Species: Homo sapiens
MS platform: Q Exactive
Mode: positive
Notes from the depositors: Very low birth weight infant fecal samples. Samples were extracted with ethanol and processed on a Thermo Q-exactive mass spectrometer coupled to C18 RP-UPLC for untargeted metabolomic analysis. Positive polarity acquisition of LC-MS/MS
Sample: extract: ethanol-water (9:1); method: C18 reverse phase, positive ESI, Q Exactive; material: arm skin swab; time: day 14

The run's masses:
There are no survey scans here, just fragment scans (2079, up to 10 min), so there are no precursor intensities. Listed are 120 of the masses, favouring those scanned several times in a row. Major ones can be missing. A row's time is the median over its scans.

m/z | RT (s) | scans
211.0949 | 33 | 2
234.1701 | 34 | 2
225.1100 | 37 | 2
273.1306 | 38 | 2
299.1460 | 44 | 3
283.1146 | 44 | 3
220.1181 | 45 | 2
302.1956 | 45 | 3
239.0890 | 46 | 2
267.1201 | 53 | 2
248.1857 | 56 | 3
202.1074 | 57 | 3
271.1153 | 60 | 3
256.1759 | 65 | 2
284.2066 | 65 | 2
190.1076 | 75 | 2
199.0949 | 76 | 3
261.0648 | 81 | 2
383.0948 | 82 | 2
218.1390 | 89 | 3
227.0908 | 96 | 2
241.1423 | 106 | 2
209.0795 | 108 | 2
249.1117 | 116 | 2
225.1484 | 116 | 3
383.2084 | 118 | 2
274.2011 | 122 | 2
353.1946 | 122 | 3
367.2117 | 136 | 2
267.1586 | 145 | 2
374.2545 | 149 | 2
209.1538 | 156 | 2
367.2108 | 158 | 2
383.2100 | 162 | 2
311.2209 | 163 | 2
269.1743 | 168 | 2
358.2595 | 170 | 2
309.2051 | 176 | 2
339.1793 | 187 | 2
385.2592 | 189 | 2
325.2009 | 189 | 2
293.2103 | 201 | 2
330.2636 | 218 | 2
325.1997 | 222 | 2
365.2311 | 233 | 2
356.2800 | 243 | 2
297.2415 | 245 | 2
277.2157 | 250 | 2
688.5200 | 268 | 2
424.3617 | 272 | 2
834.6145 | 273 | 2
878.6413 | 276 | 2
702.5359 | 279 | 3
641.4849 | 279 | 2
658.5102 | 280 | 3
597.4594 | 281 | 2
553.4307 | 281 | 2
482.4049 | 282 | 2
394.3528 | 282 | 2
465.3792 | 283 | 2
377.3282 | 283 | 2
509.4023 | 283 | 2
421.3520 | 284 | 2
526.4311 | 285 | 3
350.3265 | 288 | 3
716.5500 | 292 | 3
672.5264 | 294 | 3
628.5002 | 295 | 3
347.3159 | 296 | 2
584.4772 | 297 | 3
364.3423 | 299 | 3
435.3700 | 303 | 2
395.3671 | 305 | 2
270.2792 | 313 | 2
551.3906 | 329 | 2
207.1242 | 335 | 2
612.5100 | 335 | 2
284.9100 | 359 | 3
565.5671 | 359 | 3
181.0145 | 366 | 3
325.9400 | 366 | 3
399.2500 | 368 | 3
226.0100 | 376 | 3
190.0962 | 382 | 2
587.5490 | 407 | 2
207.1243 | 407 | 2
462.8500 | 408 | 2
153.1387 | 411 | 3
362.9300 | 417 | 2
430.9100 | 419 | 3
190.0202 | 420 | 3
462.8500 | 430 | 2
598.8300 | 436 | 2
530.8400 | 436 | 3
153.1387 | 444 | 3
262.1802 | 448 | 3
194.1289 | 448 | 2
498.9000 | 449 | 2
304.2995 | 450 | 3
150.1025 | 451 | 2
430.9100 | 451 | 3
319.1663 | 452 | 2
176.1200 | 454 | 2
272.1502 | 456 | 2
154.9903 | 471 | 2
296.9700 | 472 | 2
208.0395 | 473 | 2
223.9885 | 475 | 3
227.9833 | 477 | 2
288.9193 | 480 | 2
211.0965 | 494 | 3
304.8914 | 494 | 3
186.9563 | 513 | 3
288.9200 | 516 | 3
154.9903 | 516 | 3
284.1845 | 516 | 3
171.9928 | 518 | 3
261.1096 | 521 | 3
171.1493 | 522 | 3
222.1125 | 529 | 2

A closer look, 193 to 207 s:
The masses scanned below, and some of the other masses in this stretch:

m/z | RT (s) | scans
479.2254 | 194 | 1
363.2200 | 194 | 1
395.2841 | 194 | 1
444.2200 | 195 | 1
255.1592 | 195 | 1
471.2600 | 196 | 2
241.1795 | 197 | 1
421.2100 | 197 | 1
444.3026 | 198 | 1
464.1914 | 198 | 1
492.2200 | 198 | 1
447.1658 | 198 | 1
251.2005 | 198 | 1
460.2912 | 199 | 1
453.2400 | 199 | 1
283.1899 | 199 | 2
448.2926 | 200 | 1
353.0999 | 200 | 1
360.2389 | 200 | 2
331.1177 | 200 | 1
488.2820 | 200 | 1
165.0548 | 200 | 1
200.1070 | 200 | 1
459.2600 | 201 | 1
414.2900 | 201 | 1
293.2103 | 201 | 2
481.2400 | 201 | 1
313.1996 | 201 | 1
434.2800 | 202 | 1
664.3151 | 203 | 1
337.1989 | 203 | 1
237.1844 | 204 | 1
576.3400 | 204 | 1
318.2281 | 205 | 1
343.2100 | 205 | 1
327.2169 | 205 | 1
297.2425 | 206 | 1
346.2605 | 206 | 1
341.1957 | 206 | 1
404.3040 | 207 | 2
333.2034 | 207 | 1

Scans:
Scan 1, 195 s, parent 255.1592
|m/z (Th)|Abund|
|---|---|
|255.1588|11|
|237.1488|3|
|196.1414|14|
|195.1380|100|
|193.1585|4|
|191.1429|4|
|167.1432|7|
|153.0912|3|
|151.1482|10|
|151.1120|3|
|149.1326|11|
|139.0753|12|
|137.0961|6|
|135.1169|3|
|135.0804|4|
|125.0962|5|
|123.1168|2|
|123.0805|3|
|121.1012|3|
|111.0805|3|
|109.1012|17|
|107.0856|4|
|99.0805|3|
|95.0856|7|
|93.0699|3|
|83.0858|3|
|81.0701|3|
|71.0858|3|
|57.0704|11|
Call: The ion is C14H23O4+.
Peak formulas, by exact mass: 255.1588: C14H23O4+ (precursor); 195.1380: C12H19O2+ (C2H4O2 lost); 167.1432: C11H19O+ (C3H4O3 lost); 151.1482: C11H19+; 149.1326: C11H17+; 139.0753: C8H11O2+; 137.0961: C9H13O+; 125.0962: C8H13O+; 109.1012: C8H13+; 95.0856: C7H11+; 57.0704: C4H9+

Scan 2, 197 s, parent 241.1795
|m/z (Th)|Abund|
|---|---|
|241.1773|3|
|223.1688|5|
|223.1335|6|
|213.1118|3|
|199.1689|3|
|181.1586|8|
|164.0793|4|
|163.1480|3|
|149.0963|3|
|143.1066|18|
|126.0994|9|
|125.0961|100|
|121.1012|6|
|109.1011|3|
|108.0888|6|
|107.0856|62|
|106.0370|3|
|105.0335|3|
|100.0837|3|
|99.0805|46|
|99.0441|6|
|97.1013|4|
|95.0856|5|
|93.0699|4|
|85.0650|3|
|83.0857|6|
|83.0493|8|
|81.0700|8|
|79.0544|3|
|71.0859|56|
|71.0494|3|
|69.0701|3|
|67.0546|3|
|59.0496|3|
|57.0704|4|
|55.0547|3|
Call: C14H25O3+; most likely C14H24O3 as [M+H]+. No structure assigned.
Peak formulas, by exact mass: 241.1773: C14H25O3+ (precursor); 223.1688: C14H23O2+ (H2O lost); 181.1586: C12H21O+ (C2H4O2 lost); 143.1066: C8H15O2+ (C6H10O lost); 125.0961: C8H13O+; 121.1012: C9H13+; 107.0856: C8H11+; 99.0805: C6H11O+; 99.0441: C5H7O2+; 95.0856: C7H11+; 93.0699: C7H9+; 83.0857: C6H11+; 83.0493: C5H7O+; 81.0700: C6H9+; 71.0859: C5H11+

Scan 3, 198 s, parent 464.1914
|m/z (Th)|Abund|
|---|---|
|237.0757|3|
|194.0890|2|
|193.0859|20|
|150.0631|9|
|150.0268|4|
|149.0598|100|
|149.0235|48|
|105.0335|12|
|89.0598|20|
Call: C23H30NO9+; most likely C23H26O9 as [M+NH4]+. No structure assigned. Likely class: Benzene and substituted derivatives.
Peak formulas, by exact mass: 193.0859: C11H13O3+; 149.0598: C9H9O2+; 149.0235: C8H5O3+; 105.0335: C7H5O+; 89.0598: C4H9O2+
Chance of each structure for C23H26O9 [M+NH4]+: O=C(OCCOCCOC(=O)c1ccccc1C(=O)OCCOCCO)c1ccccc1 (in silico), p=0.23; not listed, p=0.77

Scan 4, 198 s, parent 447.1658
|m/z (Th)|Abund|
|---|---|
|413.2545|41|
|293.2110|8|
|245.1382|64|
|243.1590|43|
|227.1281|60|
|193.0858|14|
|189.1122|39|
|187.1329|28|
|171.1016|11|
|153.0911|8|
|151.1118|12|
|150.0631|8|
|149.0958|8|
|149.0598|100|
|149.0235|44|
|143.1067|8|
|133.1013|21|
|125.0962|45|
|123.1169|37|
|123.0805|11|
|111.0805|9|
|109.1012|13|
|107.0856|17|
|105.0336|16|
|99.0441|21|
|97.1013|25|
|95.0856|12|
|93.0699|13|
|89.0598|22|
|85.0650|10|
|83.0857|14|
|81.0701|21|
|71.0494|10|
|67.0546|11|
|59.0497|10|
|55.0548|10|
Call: The ion is C23H27O9+. Another ion of the same compound would help confirm this.
Peak formulas, by exact mass: 245.1382: C12H21O5+; 227.1281: C12H19O4+; 193.0858: C11H13O3+; 189.1122: C9H17O4+; 187.1329: C10H19O3+; 171.1016: C9H15O3+; 153.0911: C9H13O2+; 151.1118: C10H15O+; 149.0958: C10H13O+; 149.0598: C9H9O2+; 149.0235: C8H5O3+; 143.1067: C8H15O2+; 133.1013: C10H13+; 125.0962: C8H13O+; 123.1169: C9H15+; 123.0805: C8H11O+; 111.0805: C7H11O+; 109.1012: C8H13+; 107.0856: C8H11+; 105.0336: C7H5O+; 99.0441: C5H7O2+; 97.1013: C7H13+; 95.0856: C7H11+; 93.0699: C7H9+; 89.0598: C4H9O2+; 85.0650: C5H9O+; 83.0857: C6H11+; 81.0701: C6H9+; 71.0494: C4H7O+; 67.0546: C5H7+; 59.0497: C3H7O+; 55.0548: C4H7+

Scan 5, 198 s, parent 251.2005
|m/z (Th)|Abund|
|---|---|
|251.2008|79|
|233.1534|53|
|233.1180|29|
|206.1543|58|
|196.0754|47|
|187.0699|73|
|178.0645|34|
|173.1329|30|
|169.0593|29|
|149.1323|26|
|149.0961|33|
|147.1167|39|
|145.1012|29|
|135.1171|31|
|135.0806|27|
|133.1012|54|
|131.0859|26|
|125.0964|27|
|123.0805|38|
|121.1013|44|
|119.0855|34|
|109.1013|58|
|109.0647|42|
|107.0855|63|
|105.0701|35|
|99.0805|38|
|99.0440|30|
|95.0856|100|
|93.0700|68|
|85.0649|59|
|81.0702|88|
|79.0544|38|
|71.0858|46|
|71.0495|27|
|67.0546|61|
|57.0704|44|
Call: The ion is C16H27O2+.
Peak formulas, by exact mass: 251.2008: C16H27O2+ (precursor); 173.1329: C13H17+; 149.1323: C11H17+; 149.0961: C10H13O+; 147.1167: C11H15+; 135.1171: C10H15+; 135.0806: C9H11O+; 133.1012: C10H13+; 131.0859: C10H11+; 125.0964: C8H13O+; 123.0805: C8H11O+; 121.1013: C9H13+; 119.0855: C9H11+; 109.1013: C8H13+; 109.0647: C7H9O+; 107.0855: C8H11+; 105.0701: C8H9+; 99.0805: C6H11O+; 99.0440: C5H7O2+; 95.0856: C7H11+; 93.0700: C7H9+; 85.0649: C5H9O+; 81.0702: C6H9+; 79.0544: C6H7+; 71.0858: C5H11+; 71.0495: C4H7O+; 67.0546: C5H7+; 57.0704: C4H9+

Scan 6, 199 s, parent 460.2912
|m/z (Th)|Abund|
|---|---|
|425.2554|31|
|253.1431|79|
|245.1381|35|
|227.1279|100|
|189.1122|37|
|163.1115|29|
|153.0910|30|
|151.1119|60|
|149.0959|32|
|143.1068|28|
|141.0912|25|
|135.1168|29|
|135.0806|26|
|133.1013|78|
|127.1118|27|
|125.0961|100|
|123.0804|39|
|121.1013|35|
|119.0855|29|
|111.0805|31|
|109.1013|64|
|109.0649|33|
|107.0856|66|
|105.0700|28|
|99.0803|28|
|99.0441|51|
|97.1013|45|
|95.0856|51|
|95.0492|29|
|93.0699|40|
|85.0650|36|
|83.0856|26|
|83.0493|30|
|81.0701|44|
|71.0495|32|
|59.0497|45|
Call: C23H42NO8+; most likely C23H38O8 as [M+NH4]+. No structure assigned.
Peak formulas, by exact mass: 425.2554: C23H37O7+ (H2O + NH3 lost); 253.1431: C14H21O4+; 245.1381: C12H21O5+; 227.1279: C12H19O4+; 189.1122: C9H17O4+; 163.1115: C11H15O+; 153.0910: C9H13O2+; 151.1119: C10H15O+; 149.0959: C10H13O+; 143.1068: C8H15O2+; 141.0912: C8H13O2+; 135.1168: C10H15+; 135.0806: C9H11O+; 133.1013: C10H13+; 127.1118: C8H15O+; 125.0961: C8H13O+; 123.0804: C8H11O+; 121.1013: C9H13+; 119.0855: C9H11+; 111.0805: C7H11O+; 109.1013: C8H13+; 109.0649: C7H9O+; 107.0856: C8H11+; 105.0700: C8H9+; 99.0803: C6H11O+; 99.0441: C5H7O2+; 97.1013: C7H13+; 95.0856: C7H11+; 95.0492: C6H7O+; 93.0699: C7H9+; 85.0650: C5H9O+; 83.0856: C6H11+; 83.0493: C5H7O+; 81.0701: C6H9+; 71.0495: C4H7O+; 59.0497: C3H7O+

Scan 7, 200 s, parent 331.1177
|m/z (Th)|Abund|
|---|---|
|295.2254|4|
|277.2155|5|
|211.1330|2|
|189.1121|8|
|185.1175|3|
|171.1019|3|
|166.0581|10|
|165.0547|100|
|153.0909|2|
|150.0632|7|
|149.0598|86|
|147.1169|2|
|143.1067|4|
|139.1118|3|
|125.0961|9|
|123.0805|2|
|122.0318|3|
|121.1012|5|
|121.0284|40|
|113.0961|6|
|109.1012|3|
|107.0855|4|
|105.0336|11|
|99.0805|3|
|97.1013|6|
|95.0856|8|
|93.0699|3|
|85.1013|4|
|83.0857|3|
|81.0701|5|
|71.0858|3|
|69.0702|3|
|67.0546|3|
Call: C18H19O6+; most likely C18H18O6 as [M+H]+. No structure assigned. Likely class: Benzene and substituted derivatives.
Peak formulas, by exact mass: 165.0547: C9H9O3+; 149.0598: C9H9O2+; 125.0961: C8H13O+; 121.1012: C9H13+; 121.0284: C7H5O2+; 113.0961: C7H13O+; 107.0855: C8H11+; 105.0336: C7H5O+; 97.1013: C7H13+; 95.0856: C7H11+; 81.0701: C6H9+
Chance of each structure for C18H18O6 [M+H]+: O=C(OCCOCCOC(=O)c1ccc(O)cc1)c1ccccc1 (in silico), p=0.15; O=C(OCCOCCOC(=O)c1ccccc1O)c1ccccc1 (in silico), p=0.03; not listed, p=0.82

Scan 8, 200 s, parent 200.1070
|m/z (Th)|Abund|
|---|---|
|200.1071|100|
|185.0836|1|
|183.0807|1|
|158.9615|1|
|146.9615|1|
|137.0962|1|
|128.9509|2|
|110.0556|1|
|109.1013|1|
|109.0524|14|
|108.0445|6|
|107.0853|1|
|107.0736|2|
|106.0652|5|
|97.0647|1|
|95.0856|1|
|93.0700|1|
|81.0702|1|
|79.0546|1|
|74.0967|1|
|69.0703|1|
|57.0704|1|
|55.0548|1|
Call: C13H14NO+; most likely C13H13NO as [M+H]+. No structure assigned. Likely class: Benzene and substituted derivatives.
Peak formulas, by exact mass: 200.1071: C13H14NO+ (precursor); 183.0807: C13H11O+ (NH3 lost); 109.0524: C6H7NO+•; 108.0445: C6H6NO+ (C7H8 lost); 107.0853: C8H11+ (C5H3NO lost); 107.0736: C7H9N+•; 106.0652: C7H8N+ (C6H6O lost); 95.0856: C7H11+; 93.0700: C7H9+; 81.0702: C6H9+; 69.0703: C5H9+; 57.0704: C4H9+
Chance of each structure for C13H13NO [M+H]+: p-(p-Toluidino)phenol, Cc1ccc(Nc2ccc(O)cc2)cc1, p=0.16; 4-(2-methylanilino)phenol, Cc1ccccc1Nc1ccc(O)cc1, p=0.03; not listed, p=0.81

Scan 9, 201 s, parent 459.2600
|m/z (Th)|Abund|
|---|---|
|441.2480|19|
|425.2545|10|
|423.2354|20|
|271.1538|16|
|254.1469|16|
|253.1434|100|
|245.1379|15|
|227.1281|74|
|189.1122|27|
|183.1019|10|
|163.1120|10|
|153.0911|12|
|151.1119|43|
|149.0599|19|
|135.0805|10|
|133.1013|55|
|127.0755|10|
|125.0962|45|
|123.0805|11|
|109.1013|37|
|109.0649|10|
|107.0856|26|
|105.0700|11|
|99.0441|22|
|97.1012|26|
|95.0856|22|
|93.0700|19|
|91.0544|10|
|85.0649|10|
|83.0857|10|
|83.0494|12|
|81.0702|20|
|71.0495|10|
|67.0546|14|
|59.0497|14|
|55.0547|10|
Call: The ion is C23H39O9+.
Peak formulas, by exact mass: 441.2480: C23H37O8+ (H2O lost); 271.1538: C14H23O5+; 253.1434: C14H21O4+; 245.1379: C12H21O5+; 227.1281: C12H19O4+; 189.1122: C9H17O4+; 183.1019: C10H15O3+; 163.1120: C11H15O+; 153.0911: C9H13O2+; 151.1119: C10H15O+; 149.0599: C9H9O2+; 135.0805: C9H11O+; 133.1013: C10H13+; 127.0755: C7H11O2+; 125.0962: C8H13O+; 123.0805: C8H11O+; 109.1013: C8H13+; 109.0649: C7H9O+; 107.0856: C8H11+; 105.0700: C8H9+; 99.0441: C5H7O2+; 97.1012: C7H13+; 95.0856: C7H11+; 93.0700: C7H9+; 91.0544: C7H7+; 85.0649: C5H9O+; 83.0857: C6H11+; 83.0494: C5H7O+; 81.0702: C6H9+; 71.0495: C4H7O+; 67.0546: C5H7+; 59.0497: C3H7O+; 55.0547: C4H7+

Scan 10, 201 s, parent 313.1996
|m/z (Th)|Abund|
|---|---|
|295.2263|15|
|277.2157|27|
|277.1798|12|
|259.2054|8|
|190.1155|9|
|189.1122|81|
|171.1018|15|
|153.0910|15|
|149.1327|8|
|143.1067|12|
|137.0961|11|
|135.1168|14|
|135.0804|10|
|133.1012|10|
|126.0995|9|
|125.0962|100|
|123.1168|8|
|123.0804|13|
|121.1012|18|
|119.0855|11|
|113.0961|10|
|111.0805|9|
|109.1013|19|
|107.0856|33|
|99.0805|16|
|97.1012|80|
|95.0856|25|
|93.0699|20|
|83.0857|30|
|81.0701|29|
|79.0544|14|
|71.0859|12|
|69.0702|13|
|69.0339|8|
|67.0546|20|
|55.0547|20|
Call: Best ion formula, uncertain: C17H29O5+.
Peak formulas, by exact mass: 277.1798: C17H25O3+ (2 H2O lost); 189.1122: C9H17O4+; 171.1018: C9H15O3+; 153.0910: C9H13O2+; 149.1327: C11H17+; 143.1067: C8H15O2+; 137.0961: C9H13O+; 135.1168: C10H15+; 135.0804: C9H11O+; 133.1012: C10H13+; 125.0962: C8H13O+; 123.1168: C9H15+; 123.0804: C8H11O+; 121.1012: C9H13+; 119.0855: C9H11+; 113.0961: C7H13O+; 111.0805: C7H11O+; 109.1013: C8H13+; 107.0856: C8H11+; 99.0805: C6H11O+; 97.1012: C7H13+; 95.0856: C7H11+; 93.0699: C7H9+; 83.0857: C6H11+; 81.0701: C6H9+; 79.0544: C6H7+; 71.0859: C5H11+; 69.0702: C5H9+; 69.0339: C4H5O+; 67.0546: C5H7+; 55.0547: C4H7+

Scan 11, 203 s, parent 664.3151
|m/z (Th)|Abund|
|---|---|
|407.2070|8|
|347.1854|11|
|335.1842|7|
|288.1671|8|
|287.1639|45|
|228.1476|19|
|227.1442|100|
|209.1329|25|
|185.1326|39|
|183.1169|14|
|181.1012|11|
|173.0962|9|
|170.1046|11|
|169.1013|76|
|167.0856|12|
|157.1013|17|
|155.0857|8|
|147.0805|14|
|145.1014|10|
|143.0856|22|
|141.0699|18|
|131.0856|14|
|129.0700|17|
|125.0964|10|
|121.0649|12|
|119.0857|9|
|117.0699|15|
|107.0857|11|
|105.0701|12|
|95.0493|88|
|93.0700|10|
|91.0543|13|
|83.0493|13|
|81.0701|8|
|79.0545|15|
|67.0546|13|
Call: C30H50NO15+; most likely C30H46O15 as [M+NH4]+. No structure assigned.
Peak formulas, by exact mass: 407.2070: C22H31O7+; 347.1854: C20H27O5+; 335.1842: C19H27O5+; 287.1639: C18H23O3+; 227.1442: C16H19O+; 209.1329: C16H17+; 185.1326: C14H17+; 183.1169: C14H15+; 181.1012: C14H13+; 173.0962: C12H13O+; 169.1013: C13H13+; 167.0856: C13H11+; 157.1013: C12H13+; 155.0857: C12H11+; 147.0805: C10H11O+; 145.1014: C11H13+; 143.0856: C11H11+; 141.0699: C11H9+; 131.0856: C10H11+; 129.0700: C10H9+; 125.0964: C8H13O+; 121.0649: C8H9O+; 119.0857: C9H11+; 117.0699: C9H9+; 107.0857: C8H11+; 105.0701: C8H9+; 95.0493: C6H7O+; 93.0700: C7H9+; 91.0543: C7H7+; 83.0493: C5H7O+; 81.0701: C6H9+; 79.0545: C6H7+; 67.0546: C5H7+

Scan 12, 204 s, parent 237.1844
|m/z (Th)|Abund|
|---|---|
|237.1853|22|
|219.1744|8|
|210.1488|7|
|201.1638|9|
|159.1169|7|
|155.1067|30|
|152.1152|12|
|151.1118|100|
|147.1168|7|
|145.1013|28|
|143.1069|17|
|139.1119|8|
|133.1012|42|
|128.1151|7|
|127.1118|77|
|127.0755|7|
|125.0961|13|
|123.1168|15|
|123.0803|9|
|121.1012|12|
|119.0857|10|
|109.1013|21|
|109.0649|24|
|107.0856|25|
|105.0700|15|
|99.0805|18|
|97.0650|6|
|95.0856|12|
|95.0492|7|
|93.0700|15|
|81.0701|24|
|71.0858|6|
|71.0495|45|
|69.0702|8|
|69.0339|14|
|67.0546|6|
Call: The ion is C15H25O2+.
Peak formulas, by exact mass: 237.1853: C15H25O2+ (precursor); 219.1744: C15H23O+ (H2O lost); 201.1638: C15H21+ (2 H2O lost); 159.1169: C12H15+; 155.1067: C9H15O2+ (C6H10 lost); 151.1118: C10H15O+ (C5H10O lost); 147.1168: C11H15+ (C4H10O2 lost); 143.1069: C8H15O2+ (C7H10 lost); 139.1119: C9H15O+ (C6H10O lost); 133.1012: C10H13+; 127.1118: C8H15O+; 127.0755: C7H11O2+; 125.0961: C8H13O+; 123.1168: C9H15+; 123.0803: C8H11O+; 121.1012: C9H13+; 119.0857: C9H11+; 109.1013: C8H13+; 109.0649: C7H9O+; 107.0856: C8H11+; 105.0700: C8H9+; 99.0805: C6H11O+; 97.0650: C6H9O+; 95.0856: C7H11+; 95.0492: C6H7O+; 93.0700: C7H9+; 81.0701: C6H9+; 71.0858: C5H11+; 71.0495: C4H7O+; 69.0702: C5H9+; 69.0339: C4H5O+; 67.0546: C5H7+

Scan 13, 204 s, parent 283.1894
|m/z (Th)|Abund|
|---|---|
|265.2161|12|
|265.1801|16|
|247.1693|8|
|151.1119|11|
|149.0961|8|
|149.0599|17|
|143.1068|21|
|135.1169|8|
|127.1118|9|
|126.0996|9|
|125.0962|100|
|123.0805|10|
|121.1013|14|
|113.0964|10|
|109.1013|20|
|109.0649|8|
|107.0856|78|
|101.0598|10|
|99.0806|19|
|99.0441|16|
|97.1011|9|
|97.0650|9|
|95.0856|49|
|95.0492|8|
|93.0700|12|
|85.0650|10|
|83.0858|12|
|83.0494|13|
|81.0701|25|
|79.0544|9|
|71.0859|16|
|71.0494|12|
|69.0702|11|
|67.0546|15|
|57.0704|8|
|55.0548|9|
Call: The ion is C16H27O4+.
Peak formulas, by exact mass: 265.1801: C16H25O3+ (H2O lost); 247.1693: C16H23O2+ (2 H2O lost); 151.1119: C10H15O+; 149.0961: C10H13O+; 149.0599: C9H9O2+; 143.1068: C8H15O2+; 135.1169: C10H15+; 127.1118: C8H15O+; 125.0962: C8H13O+; 123.0805: C8H11O+; 121.1013: C9H13+; 113.0964: C7H13O+; 109.1013: C8H13+; 109.0649: C7H9O+; 107.0856: C8H11+; 101.0598: C5H9O2+; 99.0806: C6H11O+; 99.0441: C5H7O2+; 97.1011: C7H13+; 97.0650: C6H9O+; 95.0856: C7H11+; 95.0492: C6H7O+; 93.0700: C7H9+; 85.0650: C5H9O+; 83.0858: C6H11+; 83.0494: C5H7O+; 81.0701: C6H9+; 79.0544: C6H7+; 71.0859: C5H11+; 71.0494: C4H7O+; 69.0702: C5H9+; 67.0546: C5H7+; 57.0704: C4H9+; 55.0548: C4H7+

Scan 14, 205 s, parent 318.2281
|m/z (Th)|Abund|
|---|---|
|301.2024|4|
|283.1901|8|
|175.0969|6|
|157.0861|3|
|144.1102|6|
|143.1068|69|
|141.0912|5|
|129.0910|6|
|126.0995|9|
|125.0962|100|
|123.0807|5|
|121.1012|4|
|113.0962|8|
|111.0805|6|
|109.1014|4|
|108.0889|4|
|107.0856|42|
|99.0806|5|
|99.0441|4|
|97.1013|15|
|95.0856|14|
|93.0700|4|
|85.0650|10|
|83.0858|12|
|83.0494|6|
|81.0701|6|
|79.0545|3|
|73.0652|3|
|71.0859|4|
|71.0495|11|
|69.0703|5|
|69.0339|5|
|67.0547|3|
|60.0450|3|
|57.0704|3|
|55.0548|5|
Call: C16H32NO5+; most likely C16H28O5 as [M+NH4]+. No structure assigned.
Peak formulas, by exact mass: 283.1901: C16H27O4+ (H2O + NH3 lost); 175.0969: C8H15O4+; 143.1068: C8H15O2+; 141.0912: C8H13O2+; 129.0910: C7H13O2+; 125.0962: C8H13O+; 123.0807: C8H11O+; 121.1012: C9H13+; 113.0962: C7H13O+; 111.0805: C7H11O+; 107.0856: C8H11+; 99.0806: C6H11O+; 99.0441: C5H7O2+; 97.1013: C7H13+; 95.0856: C7H11+; 85.0650: C5H9O+; 83.0858: C6H11+; 83.0494: C5H7O+; 81.0701: C6H9+; 71.0495: C4H7O+; 69.0703: C5H9+; 69.0339: C4H5O+; 55.0548: C4H7+

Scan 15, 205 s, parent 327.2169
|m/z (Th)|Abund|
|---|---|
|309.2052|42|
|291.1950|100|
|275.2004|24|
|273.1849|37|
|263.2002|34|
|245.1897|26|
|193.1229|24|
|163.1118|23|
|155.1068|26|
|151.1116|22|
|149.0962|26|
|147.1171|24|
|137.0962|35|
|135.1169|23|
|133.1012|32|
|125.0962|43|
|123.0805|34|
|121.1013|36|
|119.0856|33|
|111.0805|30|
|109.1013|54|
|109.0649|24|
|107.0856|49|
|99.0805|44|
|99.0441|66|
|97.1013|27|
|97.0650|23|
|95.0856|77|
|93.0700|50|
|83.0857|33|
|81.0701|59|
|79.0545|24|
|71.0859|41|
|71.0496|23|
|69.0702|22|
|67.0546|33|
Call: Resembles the [M+H-H2O]+ spectrum of FA 18:2;O3 (m/z 311.2217); the precursor differs by +O. That gives C18H31O5+. The scaffold is a hypothesis.
Peak formulas, by exact mass: 309.2052: C18H29O4+ (H2O lost); 291.1950: C18H27O3+ (2 H2O lost); 273.1849: C18H25O2+ (3 H2O lost); 245.1897: C17H25O+; 193.1229: C12H17O2+; 163.1118: C11H15O+; 151.1116: C10H15O+; 149.0962: C10H13O+; 147.1171: C11H15+; 137.0962: C9H13O+; 135.1169: C10H15+; 133.1012: C10H13+; 125.0962: C8H13O+; 123.0805: C8H11O+; 121.1013: C9H13+; 119.0856: C9H11+; 111.0805: C7H11O+; 109.1013: C8H13+; 109.0649: C7H9O+; 107.0856: C8H11+; 99.0805: C6H11O+; 99.0441: C5H7O2+; 97.1013: C7H13+; 97.0650: C6H9O+; 95.0856: C7H11+; 93.0700: C7H9+; 83.0857: C6H11+; 81.0701: C6H9+; 79.0545: C6H7+; 71.0496: C4H7O+; 69.0702: C5H9+; 67.0546: C5H7+

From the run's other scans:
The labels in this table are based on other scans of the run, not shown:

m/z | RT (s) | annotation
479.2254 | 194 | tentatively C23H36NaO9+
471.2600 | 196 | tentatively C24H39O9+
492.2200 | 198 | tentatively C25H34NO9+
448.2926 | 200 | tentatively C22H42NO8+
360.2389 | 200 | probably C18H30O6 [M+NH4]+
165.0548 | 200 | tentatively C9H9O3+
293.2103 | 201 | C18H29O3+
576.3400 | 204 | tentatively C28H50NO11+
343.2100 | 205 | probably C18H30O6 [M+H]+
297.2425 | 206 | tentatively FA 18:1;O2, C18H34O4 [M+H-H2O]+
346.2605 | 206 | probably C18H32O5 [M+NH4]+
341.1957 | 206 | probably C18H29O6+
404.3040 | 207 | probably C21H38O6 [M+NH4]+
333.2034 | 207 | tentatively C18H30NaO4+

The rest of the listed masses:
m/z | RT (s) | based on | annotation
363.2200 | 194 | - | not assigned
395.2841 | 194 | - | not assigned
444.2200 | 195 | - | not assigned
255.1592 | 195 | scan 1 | C14H23O4+
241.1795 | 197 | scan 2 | probably C14H24O3 [M+H]+
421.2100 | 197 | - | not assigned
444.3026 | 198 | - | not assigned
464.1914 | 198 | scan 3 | probably C23H26O9 [M+NH4]+
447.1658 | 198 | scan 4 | probably C23H27O9+
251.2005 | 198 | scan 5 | C16H27O2+
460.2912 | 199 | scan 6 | probably C23H38O8 [M+NH4]+
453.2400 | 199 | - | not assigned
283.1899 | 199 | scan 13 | C16H27O4+
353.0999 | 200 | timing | probably [M+Na]+ of the molecule that gives 331.1177 (C18H18O6)
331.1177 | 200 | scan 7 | probably C18H18O6 [M+H]+
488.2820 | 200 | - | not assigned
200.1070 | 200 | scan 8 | probably C13H13NO [M+H]+
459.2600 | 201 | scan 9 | C23H39O9+
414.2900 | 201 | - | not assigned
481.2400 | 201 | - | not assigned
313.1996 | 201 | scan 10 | tentatively C17H29O5+
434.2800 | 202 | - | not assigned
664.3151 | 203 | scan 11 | probably C30H46O15 [M+NH4]+
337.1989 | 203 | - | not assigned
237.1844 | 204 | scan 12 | C15H25O2+
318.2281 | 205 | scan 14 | probably C16H28O5 [M+NH4]+
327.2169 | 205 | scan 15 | C18H31O5+

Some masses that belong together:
- At 200 s, 2 masses probably come from one molecule, C18H18O6: 331.1177 [M+H]+ and 353.0999 [M+Na]+.